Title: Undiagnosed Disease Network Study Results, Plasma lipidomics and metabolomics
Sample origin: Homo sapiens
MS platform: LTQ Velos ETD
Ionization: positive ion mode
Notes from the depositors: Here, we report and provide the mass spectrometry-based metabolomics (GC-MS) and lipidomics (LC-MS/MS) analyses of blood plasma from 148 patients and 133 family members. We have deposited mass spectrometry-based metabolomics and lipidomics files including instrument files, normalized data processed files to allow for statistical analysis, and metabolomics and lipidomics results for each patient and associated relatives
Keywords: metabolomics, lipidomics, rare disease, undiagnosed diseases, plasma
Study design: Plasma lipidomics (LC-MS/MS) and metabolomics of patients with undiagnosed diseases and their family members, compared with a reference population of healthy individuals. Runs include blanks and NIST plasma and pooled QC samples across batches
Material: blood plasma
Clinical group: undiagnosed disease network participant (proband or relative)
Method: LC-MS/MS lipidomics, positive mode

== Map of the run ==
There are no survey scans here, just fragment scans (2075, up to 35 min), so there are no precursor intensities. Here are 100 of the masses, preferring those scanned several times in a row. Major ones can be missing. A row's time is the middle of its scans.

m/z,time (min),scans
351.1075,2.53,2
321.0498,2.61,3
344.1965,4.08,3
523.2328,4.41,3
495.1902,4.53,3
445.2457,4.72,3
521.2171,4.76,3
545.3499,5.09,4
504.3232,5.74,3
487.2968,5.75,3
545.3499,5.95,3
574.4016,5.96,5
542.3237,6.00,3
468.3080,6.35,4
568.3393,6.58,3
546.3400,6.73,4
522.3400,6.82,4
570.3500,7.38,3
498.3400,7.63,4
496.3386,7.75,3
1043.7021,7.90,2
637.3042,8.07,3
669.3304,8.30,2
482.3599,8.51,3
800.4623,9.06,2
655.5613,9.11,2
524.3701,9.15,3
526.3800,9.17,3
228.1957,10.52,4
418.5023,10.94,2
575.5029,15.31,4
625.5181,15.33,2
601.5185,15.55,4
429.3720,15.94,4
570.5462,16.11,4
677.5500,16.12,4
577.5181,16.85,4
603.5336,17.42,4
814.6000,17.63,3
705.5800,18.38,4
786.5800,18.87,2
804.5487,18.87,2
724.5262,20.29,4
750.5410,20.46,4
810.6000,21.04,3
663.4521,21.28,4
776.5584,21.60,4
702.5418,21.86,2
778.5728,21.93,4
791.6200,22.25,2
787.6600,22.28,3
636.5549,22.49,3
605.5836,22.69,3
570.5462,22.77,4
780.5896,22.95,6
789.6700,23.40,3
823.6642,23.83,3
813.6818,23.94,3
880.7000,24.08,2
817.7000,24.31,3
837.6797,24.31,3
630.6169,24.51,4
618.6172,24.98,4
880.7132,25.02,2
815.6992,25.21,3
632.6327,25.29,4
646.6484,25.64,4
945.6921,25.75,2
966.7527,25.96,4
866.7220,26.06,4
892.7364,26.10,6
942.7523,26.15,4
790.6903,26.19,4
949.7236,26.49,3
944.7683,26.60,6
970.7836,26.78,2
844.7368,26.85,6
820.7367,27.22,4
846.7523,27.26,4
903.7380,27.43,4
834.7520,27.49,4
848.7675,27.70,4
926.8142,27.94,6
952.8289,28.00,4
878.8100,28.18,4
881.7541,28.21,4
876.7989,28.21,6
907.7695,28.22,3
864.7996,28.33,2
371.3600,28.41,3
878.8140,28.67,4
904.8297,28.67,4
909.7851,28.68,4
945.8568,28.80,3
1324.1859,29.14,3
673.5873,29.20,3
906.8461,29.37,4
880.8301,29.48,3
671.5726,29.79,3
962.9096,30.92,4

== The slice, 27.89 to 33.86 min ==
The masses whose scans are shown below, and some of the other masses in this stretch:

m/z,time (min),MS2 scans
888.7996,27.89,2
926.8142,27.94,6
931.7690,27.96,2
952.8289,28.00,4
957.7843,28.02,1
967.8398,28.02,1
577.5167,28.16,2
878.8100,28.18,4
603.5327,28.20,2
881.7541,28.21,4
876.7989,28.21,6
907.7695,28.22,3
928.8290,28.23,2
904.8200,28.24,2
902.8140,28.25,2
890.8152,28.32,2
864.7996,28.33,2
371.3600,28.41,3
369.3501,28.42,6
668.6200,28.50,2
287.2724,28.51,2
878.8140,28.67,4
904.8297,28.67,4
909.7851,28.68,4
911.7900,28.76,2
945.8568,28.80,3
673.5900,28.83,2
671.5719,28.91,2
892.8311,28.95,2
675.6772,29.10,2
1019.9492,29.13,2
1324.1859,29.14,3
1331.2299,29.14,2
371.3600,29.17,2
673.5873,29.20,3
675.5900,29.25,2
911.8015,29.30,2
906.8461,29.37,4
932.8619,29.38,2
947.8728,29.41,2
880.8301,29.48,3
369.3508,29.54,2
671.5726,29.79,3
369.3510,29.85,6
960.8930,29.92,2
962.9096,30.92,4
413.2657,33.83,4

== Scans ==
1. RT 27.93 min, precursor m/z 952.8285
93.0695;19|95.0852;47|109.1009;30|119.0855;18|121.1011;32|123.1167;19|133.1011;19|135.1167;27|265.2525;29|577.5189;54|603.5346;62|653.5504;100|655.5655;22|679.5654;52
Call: Level 3: TG 58:6 | C61H106O6 | [M+NH4]+.
Peaks:
  93.0695 = C7H9+
  95.0852 = C7H11+
  109.1009 = C8H13+
  119.0855 = C9H11+
  121.1011 = C9H13+
  123.1167 = C9H15+
  133.1011 = C10H13+
  135.1167 = C10H15+
  265.2525 = C18H33O+
  577.5189 = C37H69O4+
  603.5346 = C39H71O4+
  653.5504 = C43H73O4+
  655.5655 = C43H75O4+
  679.5654 = C45H75O4+

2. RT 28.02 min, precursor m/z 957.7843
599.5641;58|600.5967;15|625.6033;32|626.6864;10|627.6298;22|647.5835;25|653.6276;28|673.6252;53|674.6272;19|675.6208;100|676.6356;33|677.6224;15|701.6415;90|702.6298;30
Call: Appears at about the same time as scan 1, and the two masses fit one molecule, C61H106O6, as [M+NH4]+ there and [M+Na]+ here. The ion is then C61H106NaO6+.

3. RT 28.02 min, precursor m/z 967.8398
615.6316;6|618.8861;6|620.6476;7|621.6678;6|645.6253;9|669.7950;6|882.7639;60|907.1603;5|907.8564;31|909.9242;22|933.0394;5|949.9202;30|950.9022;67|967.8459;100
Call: Best ion formula, uncertain: C61H111N2O6+. This ion alone may not settle the call.

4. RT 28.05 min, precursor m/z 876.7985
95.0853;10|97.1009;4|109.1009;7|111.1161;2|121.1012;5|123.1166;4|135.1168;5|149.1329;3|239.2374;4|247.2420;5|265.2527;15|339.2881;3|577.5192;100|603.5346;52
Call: triacylglycerol; TG 52:2; C55H102O6; [M+NH4]+.
Peaks:
  95.0853 = C7H11+
  97.1009 = C7H13+
  109.1009 = C8H13+
  121.1012 = C9H13+
  135.1168 = C10H15+
  239.2374 = C16H31O+
  247.2420 = C18H31+
  265.2527 = C18H33O+
  577.5192 = C37H69O4+
  603.5346 = C39H71O4+

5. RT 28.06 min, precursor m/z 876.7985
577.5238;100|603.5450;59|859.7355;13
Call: Best ion formula, uncertain: C55H106NO6+.

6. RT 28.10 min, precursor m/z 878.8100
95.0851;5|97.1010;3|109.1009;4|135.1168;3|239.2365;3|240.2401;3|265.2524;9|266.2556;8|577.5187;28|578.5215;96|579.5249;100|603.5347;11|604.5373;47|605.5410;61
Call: Best ion formula, uncertain: C55H106NO6+. The selected precursor is its M+2 isotope peak.

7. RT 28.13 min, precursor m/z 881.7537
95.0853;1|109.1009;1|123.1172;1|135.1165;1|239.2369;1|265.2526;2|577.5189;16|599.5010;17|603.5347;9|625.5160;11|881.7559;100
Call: Elutes with scan 4, and the two masses fit one molecule, C55H102O6, as [M+NH4]+ there and [M+Na]+ here. So this ion is probably C55H102NaO6+.
Peaks:
  95.0853 = C7H11+
  109.1009 = C8H13+
  239.2369 = C16H31O+
  265.2526 = C18H33O+
  577.5189 = C37H69O4+
  603.5347 = C39H71O4+
  625.5160 = C39H70NaO4+
  881.7559 = C55H102NaO6+ precursor

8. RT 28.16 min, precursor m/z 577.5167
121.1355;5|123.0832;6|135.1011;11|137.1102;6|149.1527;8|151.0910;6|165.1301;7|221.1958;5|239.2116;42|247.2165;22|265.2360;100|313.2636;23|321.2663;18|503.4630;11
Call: Ion formula C37H69O4+; adduct and structure open. A better scan would help confirm this.

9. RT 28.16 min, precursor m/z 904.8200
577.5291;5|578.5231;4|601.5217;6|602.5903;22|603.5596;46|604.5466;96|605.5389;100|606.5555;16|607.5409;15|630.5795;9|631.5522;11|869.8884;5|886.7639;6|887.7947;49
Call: Best ion formula, uncertain: C57H108NO6+. The selected precursor is its M+2 isotope peak. (p = 0.62)

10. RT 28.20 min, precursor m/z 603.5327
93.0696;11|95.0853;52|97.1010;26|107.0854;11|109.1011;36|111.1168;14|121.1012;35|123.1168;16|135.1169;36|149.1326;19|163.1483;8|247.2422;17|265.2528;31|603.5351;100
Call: Ion formula C39H71O4+; adduct and structure open. (p = 1.00). Likely class: Glycerolipids.
Peaks:
  93.0696 = C7H9+
  95.0853 = C7H11+
  97.1010 = C7H13+
  107.0854 = C8H11+
  109.1011 = C8H13+
  111.1168 = C8H15+
  121.1012 = C9H13+
  123.1168 = C9H15+
  135.1169 = C10H15+
  149.1326 = C11H17+
  163.1483 = C12H19+
  247.2422 = C18H31+
  265.2528 = C18H33O+
  603.5351 = C39H71O4+ precursor

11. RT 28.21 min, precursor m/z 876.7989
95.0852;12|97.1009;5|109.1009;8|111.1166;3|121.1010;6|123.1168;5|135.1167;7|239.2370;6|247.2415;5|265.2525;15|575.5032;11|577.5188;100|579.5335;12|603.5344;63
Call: Level 3: TG 52:2 | C55H102O6 | [M+NH4]+.
Peaks:
  95.0852 = C7H11+
  97.1009 = C7H13+
  109.1009 = C8H13+
  121.1010 = C9H13+
  123.1168 = C9H15+
  135.1167 = C10H15+
  239.2370 = C16H31O+
  247.2415 = C18H31+
  265.2525 = C18H33O+
  575.5032 = C37H67O4+
  577.5188 = C37H69O4+
  579.5335 = C37H71O4+
  603.5344 = C39H71O4+

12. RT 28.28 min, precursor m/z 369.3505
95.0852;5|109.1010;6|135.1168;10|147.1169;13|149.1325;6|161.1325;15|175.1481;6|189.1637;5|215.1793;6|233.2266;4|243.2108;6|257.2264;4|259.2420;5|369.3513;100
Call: Ion formula C27H45+; adduct and structure open. (p = 1.00). Likely class: Steroids and steroid derivatives.
Peaks:
  95.0852 = C7H11+
  109.1010 = C8H13+
  135.1168 = C10H15+
  147.1169 = C11H15+
  149.1325 = C11H17+
  161.1325 = C12H17+
  175.1481 = C13H19+
  189.1637 = C14H21+
  215.1793 = C16H23+
  233.2266 = C17H29+
  243.2108 = C18H27+
  257.2264 = C19H29+
  259.2420 = C19H31+
  369.3513 = C27H45+ precursor

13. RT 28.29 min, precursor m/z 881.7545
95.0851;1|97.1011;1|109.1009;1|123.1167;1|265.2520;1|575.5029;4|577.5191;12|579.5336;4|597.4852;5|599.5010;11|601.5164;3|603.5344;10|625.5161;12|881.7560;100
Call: This mass peaks at the same time as that of scan 4, and the two masses fit one molecule, C55H102O6, as [M+NH4]+ there and [M+Na]+ here. That would make the ion C55H102NaO6+.
Peaks:
  95.0851 = C7H11+
  97.1011 = C7H13+
  109.1009 = C8H13+
  123.1167 = C9H15+
  265.2520 = C18H33O+
  577.5191 = C37H69O4+
  597.4852 = C37H66NaO4+
  625.5161 = C39H70NaO4+
  881.7560 = C55H102NaO6+ precursor

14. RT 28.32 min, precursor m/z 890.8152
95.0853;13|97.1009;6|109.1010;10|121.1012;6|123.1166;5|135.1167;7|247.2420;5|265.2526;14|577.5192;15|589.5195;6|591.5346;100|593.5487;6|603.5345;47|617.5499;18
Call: triacylglycerol; TG 53:2; C56H104O6; [M+NH4]+.
Peaks:
  95.0853 = C7H11+
  97.1009 = C7H13+
  109.1010 = C8H13+
  121.1012 = C9H13+
  123.1166 = C9H15+
  135.1167 = C10H15+
  247.2420 = C18H31+
  265.2526 = C18H33O+
  577.5192 = C37H69O4+
  589.5195 = C38H69O4+
  591.5346 = C38H71O4+
  593.5487 = C38H73O4+
  603.5345 = C39H71O4+
  617.5499 = C40H73O4+

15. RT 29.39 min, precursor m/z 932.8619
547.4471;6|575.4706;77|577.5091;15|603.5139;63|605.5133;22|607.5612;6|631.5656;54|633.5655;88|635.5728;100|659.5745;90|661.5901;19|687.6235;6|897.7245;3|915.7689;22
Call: Level 3: TG 56:2 | C59H110O6 | [M+NH4]+. Sum composition; the individual chains are not resolved.
Peaks:
  605.5133 = C38H69O5+
  631.5656 = C41H75O4+

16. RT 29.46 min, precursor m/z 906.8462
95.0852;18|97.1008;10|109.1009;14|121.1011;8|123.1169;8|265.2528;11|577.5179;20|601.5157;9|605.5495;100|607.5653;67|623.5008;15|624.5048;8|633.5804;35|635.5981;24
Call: triacylglycerol; TG 54:1; C57H108O6; [M+NH4]+.
Peaks:
  95.0852 = C7H11+
  97.1008 = C7H13+
  109.1009 = C8H13+
  121.1011 = C9H13+
  123.1169 = C9H15+
  265.2528 = C18H33O+
  577.5179 = C37H69O4+
  605.5495 = C39H73O4+
  607.5653 = C39H75O4+
  633.5804 = C41H77O4+
  635.5981 = C41H79O4+

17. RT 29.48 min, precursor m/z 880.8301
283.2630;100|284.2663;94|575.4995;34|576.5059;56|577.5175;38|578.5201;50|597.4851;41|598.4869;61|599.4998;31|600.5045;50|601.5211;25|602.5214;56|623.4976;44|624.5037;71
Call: [M+NH4]+ of TG 52:0, C55H106O6 (rule-based lipid annotation).
Peaks:
  283.2630 = C18H35O2+

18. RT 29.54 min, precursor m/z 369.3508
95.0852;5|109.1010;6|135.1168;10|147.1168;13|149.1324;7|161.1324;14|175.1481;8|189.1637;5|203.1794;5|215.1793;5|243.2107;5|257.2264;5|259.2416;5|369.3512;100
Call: Ion formula C27H45+; adduct and structure open. (p = 1.00). Likely class: Steroids and steroid derivatives.
Peaks:
  95.0852 = C7H11+
  109.1010 = C8H13+
  135.1168 = C10H15+
  147.1168 = C11H15+
  149.1324 = C11H17+
  161.1324 = C12H17+
  175.1481 = C13H19+
  189.1637 = C14H21+
  203.1794 = C15H23+
  215.1793 = C16H23+
  243.2107 = C18H27+
  257.2264 = C19H29+
  259.2416 = C19H31+
  369.3512 = C27H45+ precursor

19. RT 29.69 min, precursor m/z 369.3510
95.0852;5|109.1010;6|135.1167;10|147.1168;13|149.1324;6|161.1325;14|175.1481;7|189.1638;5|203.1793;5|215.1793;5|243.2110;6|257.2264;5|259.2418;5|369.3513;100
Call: Ion formula C27H45+; adduct and structure open. (p = 1.00). Likely class: Steroids and steroid derivatives.
Peaks:
  95.0852 = C7H11+
  109.1010 = C8H13+
  135.1167 = C10H15+
  147.1168 = C11H15+
  149.1324 = C11H17+
  161.1325 = C12H17+
  175.1481 = C13H19+
  189.1638 = C14H21+
  203.1793 = C15H23+
  215.1793 = C16H23+
  243.2110 = C18H27+
  257.2264 = C19H29+
  259.2418 = C19H31+
  369.3513 = C27H45+ precursor

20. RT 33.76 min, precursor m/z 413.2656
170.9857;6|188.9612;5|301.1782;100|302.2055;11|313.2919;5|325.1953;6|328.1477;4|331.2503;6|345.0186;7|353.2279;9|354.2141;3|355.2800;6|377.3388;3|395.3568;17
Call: Best ion formula, uncertain: C24H38NaO4+. (p = 0.73). Likely class: Phenol esters.
Peaks:
  301.1782 = C17H26NaO3+

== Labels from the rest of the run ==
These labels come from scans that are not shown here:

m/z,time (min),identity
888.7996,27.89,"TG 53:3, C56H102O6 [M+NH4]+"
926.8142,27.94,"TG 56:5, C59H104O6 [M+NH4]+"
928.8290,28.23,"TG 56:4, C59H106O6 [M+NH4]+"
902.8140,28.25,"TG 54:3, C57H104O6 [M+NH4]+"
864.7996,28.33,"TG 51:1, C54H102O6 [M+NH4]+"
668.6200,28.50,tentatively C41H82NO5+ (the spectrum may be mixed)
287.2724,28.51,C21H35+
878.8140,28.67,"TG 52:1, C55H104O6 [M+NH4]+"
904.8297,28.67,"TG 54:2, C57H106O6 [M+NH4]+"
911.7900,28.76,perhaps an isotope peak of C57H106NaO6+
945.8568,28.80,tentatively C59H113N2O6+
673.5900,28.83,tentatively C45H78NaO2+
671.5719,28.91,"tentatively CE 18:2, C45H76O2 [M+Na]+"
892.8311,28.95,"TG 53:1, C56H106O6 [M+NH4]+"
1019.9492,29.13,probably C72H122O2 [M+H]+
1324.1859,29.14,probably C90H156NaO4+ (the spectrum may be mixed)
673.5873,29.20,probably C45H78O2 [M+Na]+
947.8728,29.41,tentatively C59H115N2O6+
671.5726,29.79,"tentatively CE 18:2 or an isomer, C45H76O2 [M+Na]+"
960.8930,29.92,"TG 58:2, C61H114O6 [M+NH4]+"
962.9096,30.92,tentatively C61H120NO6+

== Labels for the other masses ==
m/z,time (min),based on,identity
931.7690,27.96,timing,probably [M+Na]+ of the molecule that gives 926.8142 (TG 56:5)
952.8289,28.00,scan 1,"TG 58:6, C61H106O6 [M+NH4]+"
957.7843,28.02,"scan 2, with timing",probably [M+Na]+ of the molecule that gives 952.8289 (TG 58:6)
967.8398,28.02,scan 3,tentatively C61H111N2O6+
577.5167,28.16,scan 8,probably C37H69O4+
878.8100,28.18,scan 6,perhaps an isotope peak of C55H106NO6+
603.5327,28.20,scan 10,C39H71O4+
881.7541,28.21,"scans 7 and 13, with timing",probably [M+Na]+ of the molecule that gives 876.7989 (TG 52:2)
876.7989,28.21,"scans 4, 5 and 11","TG 52:2, C55H102O6 [M+NH4]+"
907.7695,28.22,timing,probably [M+Na]+ of the molecule that gives 902.8140 (TG 54:3)
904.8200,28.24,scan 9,perhaps an isotope peak of C57H108NO6+
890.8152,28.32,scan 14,"TG 53:2, C56H104O6 [M+NH4]+"
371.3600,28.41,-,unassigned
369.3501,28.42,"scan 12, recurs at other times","C27H45+ (perhaps background, or a peak's tail)"
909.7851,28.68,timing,probably [M+Na]+ of the molecule that gives 904.8297 (TG 54:2)
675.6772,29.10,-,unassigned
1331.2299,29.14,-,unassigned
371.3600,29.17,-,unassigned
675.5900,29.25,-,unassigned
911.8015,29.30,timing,probably [M+Na]+ of the molecule that gives 906.8461 (TG 54:1)
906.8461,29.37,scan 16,"TG 54:1, C57H108O6 [M+NH4]+"
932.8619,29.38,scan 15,"TG 56:2, C59H110O6 [M+NH4]+"
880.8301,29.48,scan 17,"TG 52:0, C55H106O6 [M+NH4]+"
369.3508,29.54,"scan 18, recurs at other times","C27H45+ (perhaps background, or a peak's tail)"
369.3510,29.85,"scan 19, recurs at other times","C27H45+ (perhaps background, or a peak's tail)"
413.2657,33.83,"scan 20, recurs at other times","tentatively C24H38NaO4+ (perhaps background, or a peak's tail)"

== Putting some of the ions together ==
- At 27.94 min, 2 masses probably come from one molecule, TG 56:5 (C59H104O6): 926.8142 [M+NH4]+ and 931.7690 [M+Na]+.
- At 28.00 min, 2 masses probably come from one molecule, TG 58:6 (C61H106O6): 952.8289 [M+NH4]+ and 957.7843 [M+Na]+.
- At 28.21 min, 2 masses probably come from one molecule, TG 52:2 (C55H102O6): 876.7989 [M+NH4]+ and 881.7541 [M+Na]+.
- At 28.25 min, 2 masses probably come from one molecule, TG 54:3 (C57H104O6): 902.8140 [M+NH4]+ and 907.7695 [M+Na]+.
- At 28.67 min, 2 masses probably come from one molecule, TG 54:2 (C57H106O6): 904.8297 [M+NH4]+ and 909.7851 [M+Na]+.
- At 29.37 min, 2 masses probably come from one molecule, TG 54:1 (C57H108O6): 906.8461 [M+NH4]+ and 911.8015 [M+Na]+.